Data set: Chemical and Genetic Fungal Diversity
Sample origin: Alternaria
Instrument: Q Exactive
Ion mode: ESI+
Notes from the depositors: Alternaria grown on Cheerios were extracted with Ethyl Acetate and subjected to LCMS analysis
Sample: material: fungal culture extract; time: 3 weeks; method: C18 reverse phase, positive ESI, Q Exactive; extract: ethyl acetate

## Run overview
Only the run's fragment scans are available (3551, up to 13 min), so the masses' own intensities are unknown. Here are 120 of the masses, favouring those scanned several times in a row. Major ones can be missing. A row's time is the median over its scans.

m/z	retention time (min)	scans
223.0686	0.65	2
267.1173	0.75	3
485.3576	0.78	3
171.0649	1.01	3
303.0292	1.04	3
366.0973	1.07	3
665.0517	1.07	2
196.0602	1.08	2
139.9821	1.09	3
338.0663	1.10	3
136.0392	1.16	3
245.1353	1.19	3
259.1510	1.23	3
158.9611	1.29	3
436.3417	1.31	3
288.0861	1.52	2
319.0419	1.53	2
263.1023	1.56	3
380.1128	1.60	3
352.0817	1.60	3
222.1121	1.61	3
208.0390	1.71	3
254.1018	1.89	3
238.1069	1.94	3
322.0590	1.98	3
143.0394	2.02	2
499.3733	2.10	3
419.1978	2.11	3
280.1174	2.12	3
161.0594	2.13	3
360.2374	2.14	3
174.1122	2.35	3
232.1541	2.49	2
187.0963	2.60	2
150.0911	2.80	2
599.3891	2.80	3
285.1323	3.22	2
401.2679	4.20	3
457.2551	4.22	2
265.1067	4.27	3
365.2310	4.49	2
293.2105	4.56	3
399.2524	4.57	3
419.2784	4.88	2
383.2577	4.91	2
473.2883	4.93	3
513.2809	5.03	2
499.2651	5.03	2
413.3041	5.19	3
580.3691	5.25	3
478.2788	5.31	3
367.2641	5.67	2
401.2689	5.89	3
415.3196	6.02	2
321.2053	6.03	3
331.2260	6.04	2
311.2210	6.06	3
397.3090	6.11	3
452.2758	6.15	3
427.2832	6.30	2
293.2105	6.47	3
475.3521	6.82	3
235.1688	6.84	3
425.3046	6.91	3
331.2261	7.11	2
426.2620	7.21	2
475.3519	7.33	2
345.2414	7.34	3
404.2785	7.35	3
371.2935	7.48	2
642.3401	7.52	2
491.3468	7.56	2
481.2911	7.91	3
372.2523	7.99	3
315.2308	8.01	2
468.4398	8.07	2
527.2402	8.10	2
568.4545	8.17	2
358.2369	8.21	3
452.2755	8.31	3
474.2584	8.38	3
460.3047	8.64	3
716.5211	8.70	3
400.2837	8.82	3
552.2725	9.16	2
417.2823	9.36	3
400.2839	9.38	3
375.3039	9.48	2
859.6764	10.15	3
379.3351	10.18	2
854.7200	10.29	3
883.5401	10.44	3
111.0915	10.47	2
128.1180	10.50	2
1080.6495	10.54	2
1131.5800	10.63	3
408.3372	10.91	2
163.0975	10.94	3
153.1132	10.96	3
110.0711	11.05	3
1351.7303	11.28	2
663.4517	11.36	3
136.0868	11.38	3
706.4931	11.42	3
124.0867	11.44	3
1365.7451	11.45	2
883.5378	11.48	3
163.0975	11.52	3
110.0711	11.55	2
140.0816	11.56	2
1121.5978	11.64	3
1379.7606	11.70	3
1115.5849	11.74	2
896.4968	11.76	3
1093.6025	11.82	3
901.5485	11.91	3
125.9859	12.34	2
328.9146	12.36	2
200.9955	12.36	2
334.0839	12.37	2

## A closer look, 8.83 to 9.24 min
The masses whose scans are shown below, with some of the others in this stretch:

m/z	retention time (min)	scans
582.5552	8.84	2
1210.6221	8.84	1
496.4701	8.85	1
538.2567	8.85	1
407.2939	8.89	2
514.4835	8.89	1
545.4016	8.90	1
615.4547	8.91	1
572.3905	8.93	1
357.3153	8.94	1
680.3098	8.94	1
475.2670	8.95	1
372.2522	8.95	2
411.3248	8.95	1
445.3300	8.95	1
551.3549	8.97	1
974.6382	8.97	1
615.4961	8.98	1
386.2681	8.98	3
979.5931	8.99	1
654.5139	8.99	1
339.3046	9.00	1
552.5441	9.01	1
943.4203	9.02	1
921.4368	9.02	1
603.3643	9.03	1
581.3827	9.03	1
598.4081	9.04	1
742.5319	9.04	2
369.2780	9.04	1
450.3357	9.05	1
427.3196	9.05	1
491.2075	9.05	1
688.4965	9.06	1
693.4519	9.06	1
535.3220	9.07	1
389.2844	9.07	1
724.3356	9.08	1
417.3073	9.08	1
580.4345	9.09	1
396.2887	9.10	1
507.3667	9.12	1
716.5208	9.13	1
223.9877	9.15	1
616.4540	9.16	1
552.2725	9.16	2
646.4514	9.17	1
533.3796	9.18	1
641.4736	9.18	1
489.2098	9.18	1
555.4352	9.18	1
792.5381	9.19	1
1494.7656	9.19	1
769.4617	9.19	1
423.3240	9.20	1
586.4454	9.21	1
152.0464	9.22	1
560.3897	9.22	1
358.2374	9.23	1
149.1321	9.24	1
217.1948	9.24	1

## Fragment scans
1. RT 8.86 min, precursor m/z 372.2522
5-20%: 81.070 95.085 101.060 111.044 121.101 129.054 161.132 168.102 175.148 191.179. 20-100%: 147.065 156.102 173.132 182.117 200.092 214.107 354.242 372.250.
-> Losses from the precursor: H2O to 354.242. Small ions: 173.132 C13H17+, 161.132 C12H17+, 156.102 C8H14NO2+, 147.065 C6H11O4+, 129.054 C6H9O3+.

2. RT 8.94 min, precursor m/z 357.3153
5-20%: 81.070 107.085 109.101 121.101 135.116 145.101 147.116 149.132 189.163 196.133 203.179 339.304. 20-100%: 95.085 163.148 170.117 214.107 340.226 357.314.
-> Fragments: 163.148 C12H19+, 95.085 C7H11+, 81.070 C6H9+. Ion C25H41O+, likely [M+H]+ of C25H40O; structure open. Some main peaks are unassigned, so the spectrum may be mixed.

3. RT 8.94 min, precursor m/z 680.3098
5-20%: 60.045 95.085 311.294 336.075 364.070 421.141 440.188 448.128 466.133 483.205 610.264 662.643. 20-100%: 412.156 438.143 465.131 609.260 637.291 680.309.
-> Small ions: 95.085 C7H11+, 60.045 C2H6NO+.

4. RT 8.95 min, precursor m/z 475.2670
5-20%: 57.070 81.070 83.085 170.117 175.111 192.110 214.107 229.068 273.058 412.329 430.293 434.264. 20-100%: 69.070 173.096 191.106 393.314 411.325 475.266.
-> Small ions: 170.117 C9H16NO2+, 83.085 C6H11+, 81.070 C6H9+, 69.070 C5H9+, 57.070 C4H9+.

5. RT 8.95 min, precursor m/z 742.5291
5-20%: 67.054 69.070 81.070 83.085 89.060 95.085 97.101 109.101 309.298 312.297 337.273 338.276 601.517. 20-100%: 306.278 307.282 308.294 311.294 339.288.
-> Small ions: 95.085 C7H11+, 83.085 C6H11+, 81.070 C6H9+, 69.070 C5H9+, 67.054 C5H7+.

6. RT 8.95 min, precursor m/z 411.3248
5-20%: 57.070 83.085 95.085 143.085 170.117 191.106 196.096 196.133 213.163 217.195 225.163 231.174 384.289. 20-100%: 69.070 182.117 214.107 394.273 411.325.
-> Composition C28H43O2+; not identified further. A better scan would help confirm this. Some main peaks are unassigned, so the spectrum may be mixed.

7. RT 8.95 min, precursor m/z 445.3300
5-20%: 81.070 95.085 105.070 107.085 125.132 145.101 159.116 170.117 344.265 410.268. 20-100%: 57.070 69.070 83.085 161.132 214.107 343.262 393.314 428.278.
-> Assigned product ions: 343.262 C23H35O2+, 161.132 C12H17+, 83.085 C6H11+, 69.070 C5H9+. Ion C28H45O4+, likely [M+H]+ of C28H44O4; structure open. (p = 0.80)

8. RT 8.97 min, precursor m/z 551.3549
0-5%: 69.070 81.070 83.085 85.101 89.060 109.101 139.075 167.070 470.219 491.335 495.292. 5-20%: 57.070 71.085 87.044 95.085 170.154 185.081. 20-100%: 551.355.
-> Ion C29H52NaO8+, likely [M+Na]+ of C29H52O8; structure open. A better scan would help confirm this. (p = 0.89).
Possible structures for C29H52O8 [M+Na]+ (probability): CCCCCCC(C)(C)c1ccc(OCCOCCOCCOCCOCCOCCOCCO)cc1 13% | not listed 87%

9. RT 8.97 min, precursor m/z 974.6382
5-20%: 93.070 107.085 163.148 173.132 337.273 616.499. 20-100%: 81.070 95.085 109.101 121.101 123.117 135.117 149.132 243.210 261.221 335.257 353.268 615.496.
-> Small ions: 135.117 C10H15+, 121.101 C9H13+, 109.101 C8H13+, 95.085 C7H11+, 81.070 C6H9+.

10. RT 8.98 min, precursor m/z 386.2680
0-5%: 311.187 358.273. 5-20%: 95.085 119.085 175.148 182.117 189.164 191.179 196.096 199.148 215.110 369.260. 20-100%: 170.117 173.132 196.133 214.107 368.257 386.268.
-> Fragments: 368.257 C24H34NO2+, 173.132 C13H17+, 170.117 C9H16NO2+. Ion C24H36NO3+, likely [M+H]+ of C24H35NO3; structure open. (p = 0.92)

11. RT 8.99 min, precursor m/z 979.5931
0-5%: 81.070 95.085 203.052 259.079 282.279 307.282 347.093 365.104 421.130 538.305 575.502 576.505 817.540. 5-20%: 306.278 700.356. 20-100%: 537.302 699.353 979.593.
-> Losses from the precursor: C6H10O5 to 817.540. Small ions: 81.070 C6H9+.

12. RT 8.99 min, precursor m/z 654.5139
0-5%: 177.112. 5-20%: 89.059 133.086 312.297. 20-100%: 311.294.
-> Likely CCCCCCCCCCCCCCCCCC(=O)OCCOCCOCCOCCOCCOCCOCCOCCO or a close isomer (C34H68O10, [M+NH4]+). (p = 0.74)

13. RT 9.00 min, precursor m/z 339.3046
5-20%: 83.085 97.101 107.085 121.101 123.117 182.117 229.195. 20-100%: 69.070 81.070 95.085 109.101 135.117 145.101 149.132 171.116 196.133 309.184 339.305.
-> Elutes with scan 2, and the two masses fit one molecule, C25H40O, as [M+H]+ there and [M+H-H2O]+ here. That would make the ion C25H39+.
Possible structures for C25H42O2 [M+H-2H2O]+ (probability): CC(=CCCC(C)C1CCC2(C)CC3(O)C(C)CCC3C(C)=CCC12)CO 11% | CC(=CCCC(C)C1(O)CCC(C)=CCC=C(C)CCC=C(C)CC1)CO 4% | not listed 85%

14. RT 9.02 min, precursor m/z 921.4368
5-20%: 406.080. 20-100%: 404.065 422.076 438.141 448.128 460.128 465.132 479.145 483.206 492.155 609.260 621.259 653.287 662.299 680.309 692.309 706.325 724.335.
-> No annotation.

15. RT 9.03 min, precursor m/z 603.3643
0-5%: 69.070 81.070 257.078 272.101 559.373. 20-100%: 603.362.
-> Peaks explained: 257.078 C13H14NaO4+, 81.070 C6H9+, 69.070 C5H9+. Composition C36H52NaO6+; not identified further. (p = 0.93)

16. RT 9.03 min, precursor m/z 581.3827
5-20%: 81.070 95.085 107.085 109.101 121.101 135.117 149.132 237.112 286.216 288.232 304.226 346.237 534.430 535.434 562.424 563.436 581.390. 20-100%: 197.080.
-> Small ions: 135.117 C10H15+, 121.101 C9H13+, 109.101 C8H13+, 95.085 C7H11+, 81.070 C6H9+.

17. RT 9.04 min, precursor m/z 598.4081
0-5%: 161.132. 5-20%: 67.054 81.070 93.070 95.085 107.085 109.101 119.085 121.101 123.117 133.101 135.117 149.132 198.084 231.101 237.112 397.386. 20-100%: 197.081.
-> Fragment formulas: 197.081 C10H13O4+, 95.085 C7H11+, 81.070 C6H9+. Ion C36H56NO6+, likely [M+NH4]+ of C36H52O6; structure open. (p = 0.87)

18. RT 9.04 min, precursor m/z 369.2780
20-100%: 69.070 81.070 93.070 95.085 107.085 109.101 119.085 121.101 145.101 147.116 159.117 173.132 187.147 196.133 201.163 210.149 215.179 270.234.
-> Small ions: 173.132 C13H17+, 145.101 C11H13+, 109.101 C8H13+, 95.085 C7H11+, 69.070 C5H9+.

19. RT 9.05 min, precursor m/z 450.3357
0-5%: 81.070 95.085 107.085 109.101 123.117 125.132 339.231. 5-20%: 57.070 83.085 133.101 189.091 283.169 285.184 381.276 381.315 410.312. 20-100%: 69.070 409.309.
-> Tentative composition C30H44NO2+. Another ion of the same compound would help confirm this. (p = 0.61)

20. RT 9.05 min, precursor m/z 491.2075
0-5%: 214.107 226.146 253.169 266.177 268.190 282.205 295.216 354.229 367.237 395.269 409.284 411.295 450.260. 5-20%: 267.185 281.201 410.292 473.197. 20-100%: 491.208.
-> Losses from the precursor: H2O to 473.197.

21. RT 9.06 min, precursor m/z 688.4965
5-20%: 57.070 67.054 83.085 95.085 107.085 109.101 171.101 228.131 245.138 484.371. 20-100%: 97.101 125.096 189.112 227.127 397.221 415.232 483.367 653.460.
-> Fragments: 483.367 C28H51O6+, 415.232 C21H35O8+, 227.127 C12H19O4+, 189.112 C9H17O4+, 125.096 C8H13O+, 97.101 C7H13+. Tentative composition C37H70NO10+.

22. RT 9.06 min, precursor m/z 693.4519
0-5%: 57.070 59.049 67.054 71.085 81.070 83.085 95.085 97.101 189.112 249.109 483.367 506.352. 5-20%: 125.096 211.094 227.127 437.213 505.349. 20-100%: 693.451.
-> Fragment formulas: 505.349 C28H50NaO6+, 437.213 C21H34NaO8+, 227.127 C12H19O4+, 211.094 C9H16NaO4+, 125.096 C8H13O+, 97.101 C7H13+. Tentative composition C37H66NaO10+.

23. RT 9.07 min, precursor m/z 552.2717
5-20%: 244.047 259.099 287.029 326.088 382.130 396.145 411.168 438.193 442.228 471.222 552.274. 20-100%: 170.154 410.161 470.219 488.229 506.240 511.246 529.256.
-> Small ions: 170.154 C10H20NO+.

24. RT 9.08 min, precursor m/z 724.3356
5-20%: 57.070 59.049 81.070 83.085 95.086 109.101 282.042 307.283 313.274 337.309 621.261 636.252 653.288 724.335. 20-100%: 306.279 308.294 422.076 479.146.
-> Small ions: 109.101 C8H13+, 95.086 C7H11+, 83.085 C6H11+, 81.070 C6H9+, 59.049 C3H7O+.

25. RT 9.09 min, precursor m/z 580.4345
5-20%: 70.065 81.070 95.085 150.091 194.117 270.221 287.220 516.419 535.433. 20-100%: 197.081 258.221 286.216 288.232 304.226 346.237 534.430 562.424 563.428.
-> Peaks explained: 562.424 C37H56NO3+, 534.430 C36H56NO2+, 286.216 C19H28NO+. Tentative composition C37H58NO4+. (p = 0.77)

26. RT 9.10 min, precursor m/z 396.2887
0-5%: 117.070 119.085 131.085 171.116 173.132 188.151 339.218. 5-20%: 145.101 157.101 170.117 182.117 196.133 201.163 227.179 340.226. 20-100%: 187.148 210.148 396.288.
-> Assigned ions: 210.148 C12H20NO2+, 196.133 C11H18NO2+, 187.148 C14H19+. The ion is best explained as C26H38NO2+.

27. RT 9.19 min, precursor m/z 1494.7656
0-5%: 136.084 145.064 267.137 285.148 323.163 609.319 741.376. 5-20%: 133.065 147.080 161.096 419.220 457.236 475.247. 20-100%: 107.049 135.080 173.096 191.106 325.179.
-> Small ions: 135.080 C9H11O+, 107.049 C7H7O+.

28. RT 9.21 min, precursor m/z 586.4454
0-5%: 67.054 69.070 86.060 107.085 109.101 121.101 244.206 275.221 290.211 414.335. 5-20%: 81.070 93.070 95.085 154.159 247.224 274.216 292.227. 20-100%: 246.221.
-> Fragment formulas: 292.227 C18H30NO2+, 246.221 C17H28N+. Tentative composition C36H60NO5+. (p = 0.86)

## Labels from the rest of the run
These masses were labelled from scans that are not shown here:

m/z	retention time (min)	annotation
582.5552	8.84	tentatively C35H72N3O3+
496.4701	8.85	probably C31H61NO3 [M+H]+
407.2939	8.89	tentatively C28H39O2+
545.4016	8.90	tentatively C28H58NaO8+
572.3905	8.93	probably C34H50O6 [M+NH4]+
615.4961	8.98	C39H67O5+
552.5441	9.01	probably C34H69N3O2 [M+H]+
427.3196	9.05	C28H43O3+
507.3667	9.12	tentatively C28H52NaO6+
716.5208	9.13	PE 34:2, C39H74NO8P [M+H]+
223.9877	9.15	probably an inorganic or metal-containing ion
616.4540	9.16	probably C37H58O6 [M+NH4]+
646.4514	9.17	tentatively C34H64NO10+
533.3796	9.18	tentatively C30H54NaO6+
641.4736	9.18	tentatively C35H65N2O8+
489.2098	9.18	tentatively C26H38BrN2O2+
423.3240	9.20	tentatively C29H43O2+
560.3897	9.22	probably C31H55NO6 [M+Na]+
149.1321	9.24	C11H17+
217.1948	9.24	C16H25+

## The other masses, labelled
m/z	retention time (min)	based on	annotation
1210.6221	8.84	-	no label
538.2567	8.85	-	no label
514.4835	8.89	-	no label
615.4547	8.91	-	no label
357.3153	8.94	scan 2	probably C25H40O [M+H]+ (the spectrum may be mixed)
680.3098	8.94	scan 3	no label
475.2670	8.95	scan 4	no label
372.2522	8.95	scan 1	no label
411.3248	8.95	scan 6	probably C28H43O2+ (the spectrum may be mixed)
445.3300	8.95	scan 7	probably C28H44O4 [M+H]+
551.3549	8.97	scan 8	probably C29H52O8 [M+Na]+
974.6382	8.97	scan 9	no label
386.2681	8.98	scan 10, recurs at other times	probably C24H35NO3 [M+H]+ (perhaps background, or a peak's tail)
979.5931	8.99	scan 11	no label
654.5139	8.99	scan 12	likely CCCCCCCCCCCCCCCCCC(=O)OCCOCCOCCOCCOCCOCCOCCOCCO or an isomer, C34H68O10 [M+NH4]+, usually a lab contaminant
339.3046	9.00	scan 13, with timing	probably [M+H-H2O]+ of the molecule that gives 357.3153 (C25H40O)
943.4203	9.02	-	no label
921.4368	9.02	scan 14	no label
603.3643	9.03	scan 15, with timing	probably [M+Na]+ of the molecule that gives 598.4081 (C36H52O6)
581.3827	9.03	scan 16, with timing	probably [M+H]+ of the molecule that gives 598.4081 (C36H52O6)
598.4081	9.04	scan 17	probably C36H52O6 [M+NH4]+
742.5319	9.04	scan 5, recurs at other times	no label (perhaps background, or a peak's tail)
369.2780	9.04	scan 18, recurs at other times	no label (perhaps background, or a peak's tail)
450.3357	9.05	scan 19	tentatively C30H44NO2+
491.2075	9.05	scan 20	no label
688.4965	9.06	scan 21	tentatively C37H70NO10+
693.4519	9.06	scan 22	tentatively C37H66NaO10+
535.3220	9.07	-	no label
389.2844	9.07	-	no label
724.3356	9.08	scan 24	no label
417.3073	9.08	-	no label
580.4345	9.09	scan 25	tentatively C37H58NO4+
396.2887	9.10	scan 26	C26H38NO2+
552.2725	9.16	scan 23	no label
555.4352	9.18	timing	probably [M+NH4]+ of the molecule that gives 560.3897 (C31H55NO6)
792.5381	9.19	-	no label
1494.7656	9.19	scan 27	no label
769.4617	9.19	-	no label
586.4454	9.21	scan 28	tentatively C36H60NO5+
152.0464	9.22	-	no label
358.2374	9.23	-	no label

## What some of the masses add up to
- At 8.94 min, 2 masses probably come from one molecule, C25H40O: 357.3153 [M+H]+ and 339.3046 [M+H-H2O]+.
- At 9.04 min, 3 masses probably come from one molecule, C36H52O6: 598.4081 [M+NH4]+, 581.3827 [M+H]+ and 603.3643 [M+Na]+.
- At 9.22 min, 2 masses probably come from one molecule, C31H55NO6: 560.3897 [M+Na]+ and 555.4352 [M+NH4]+.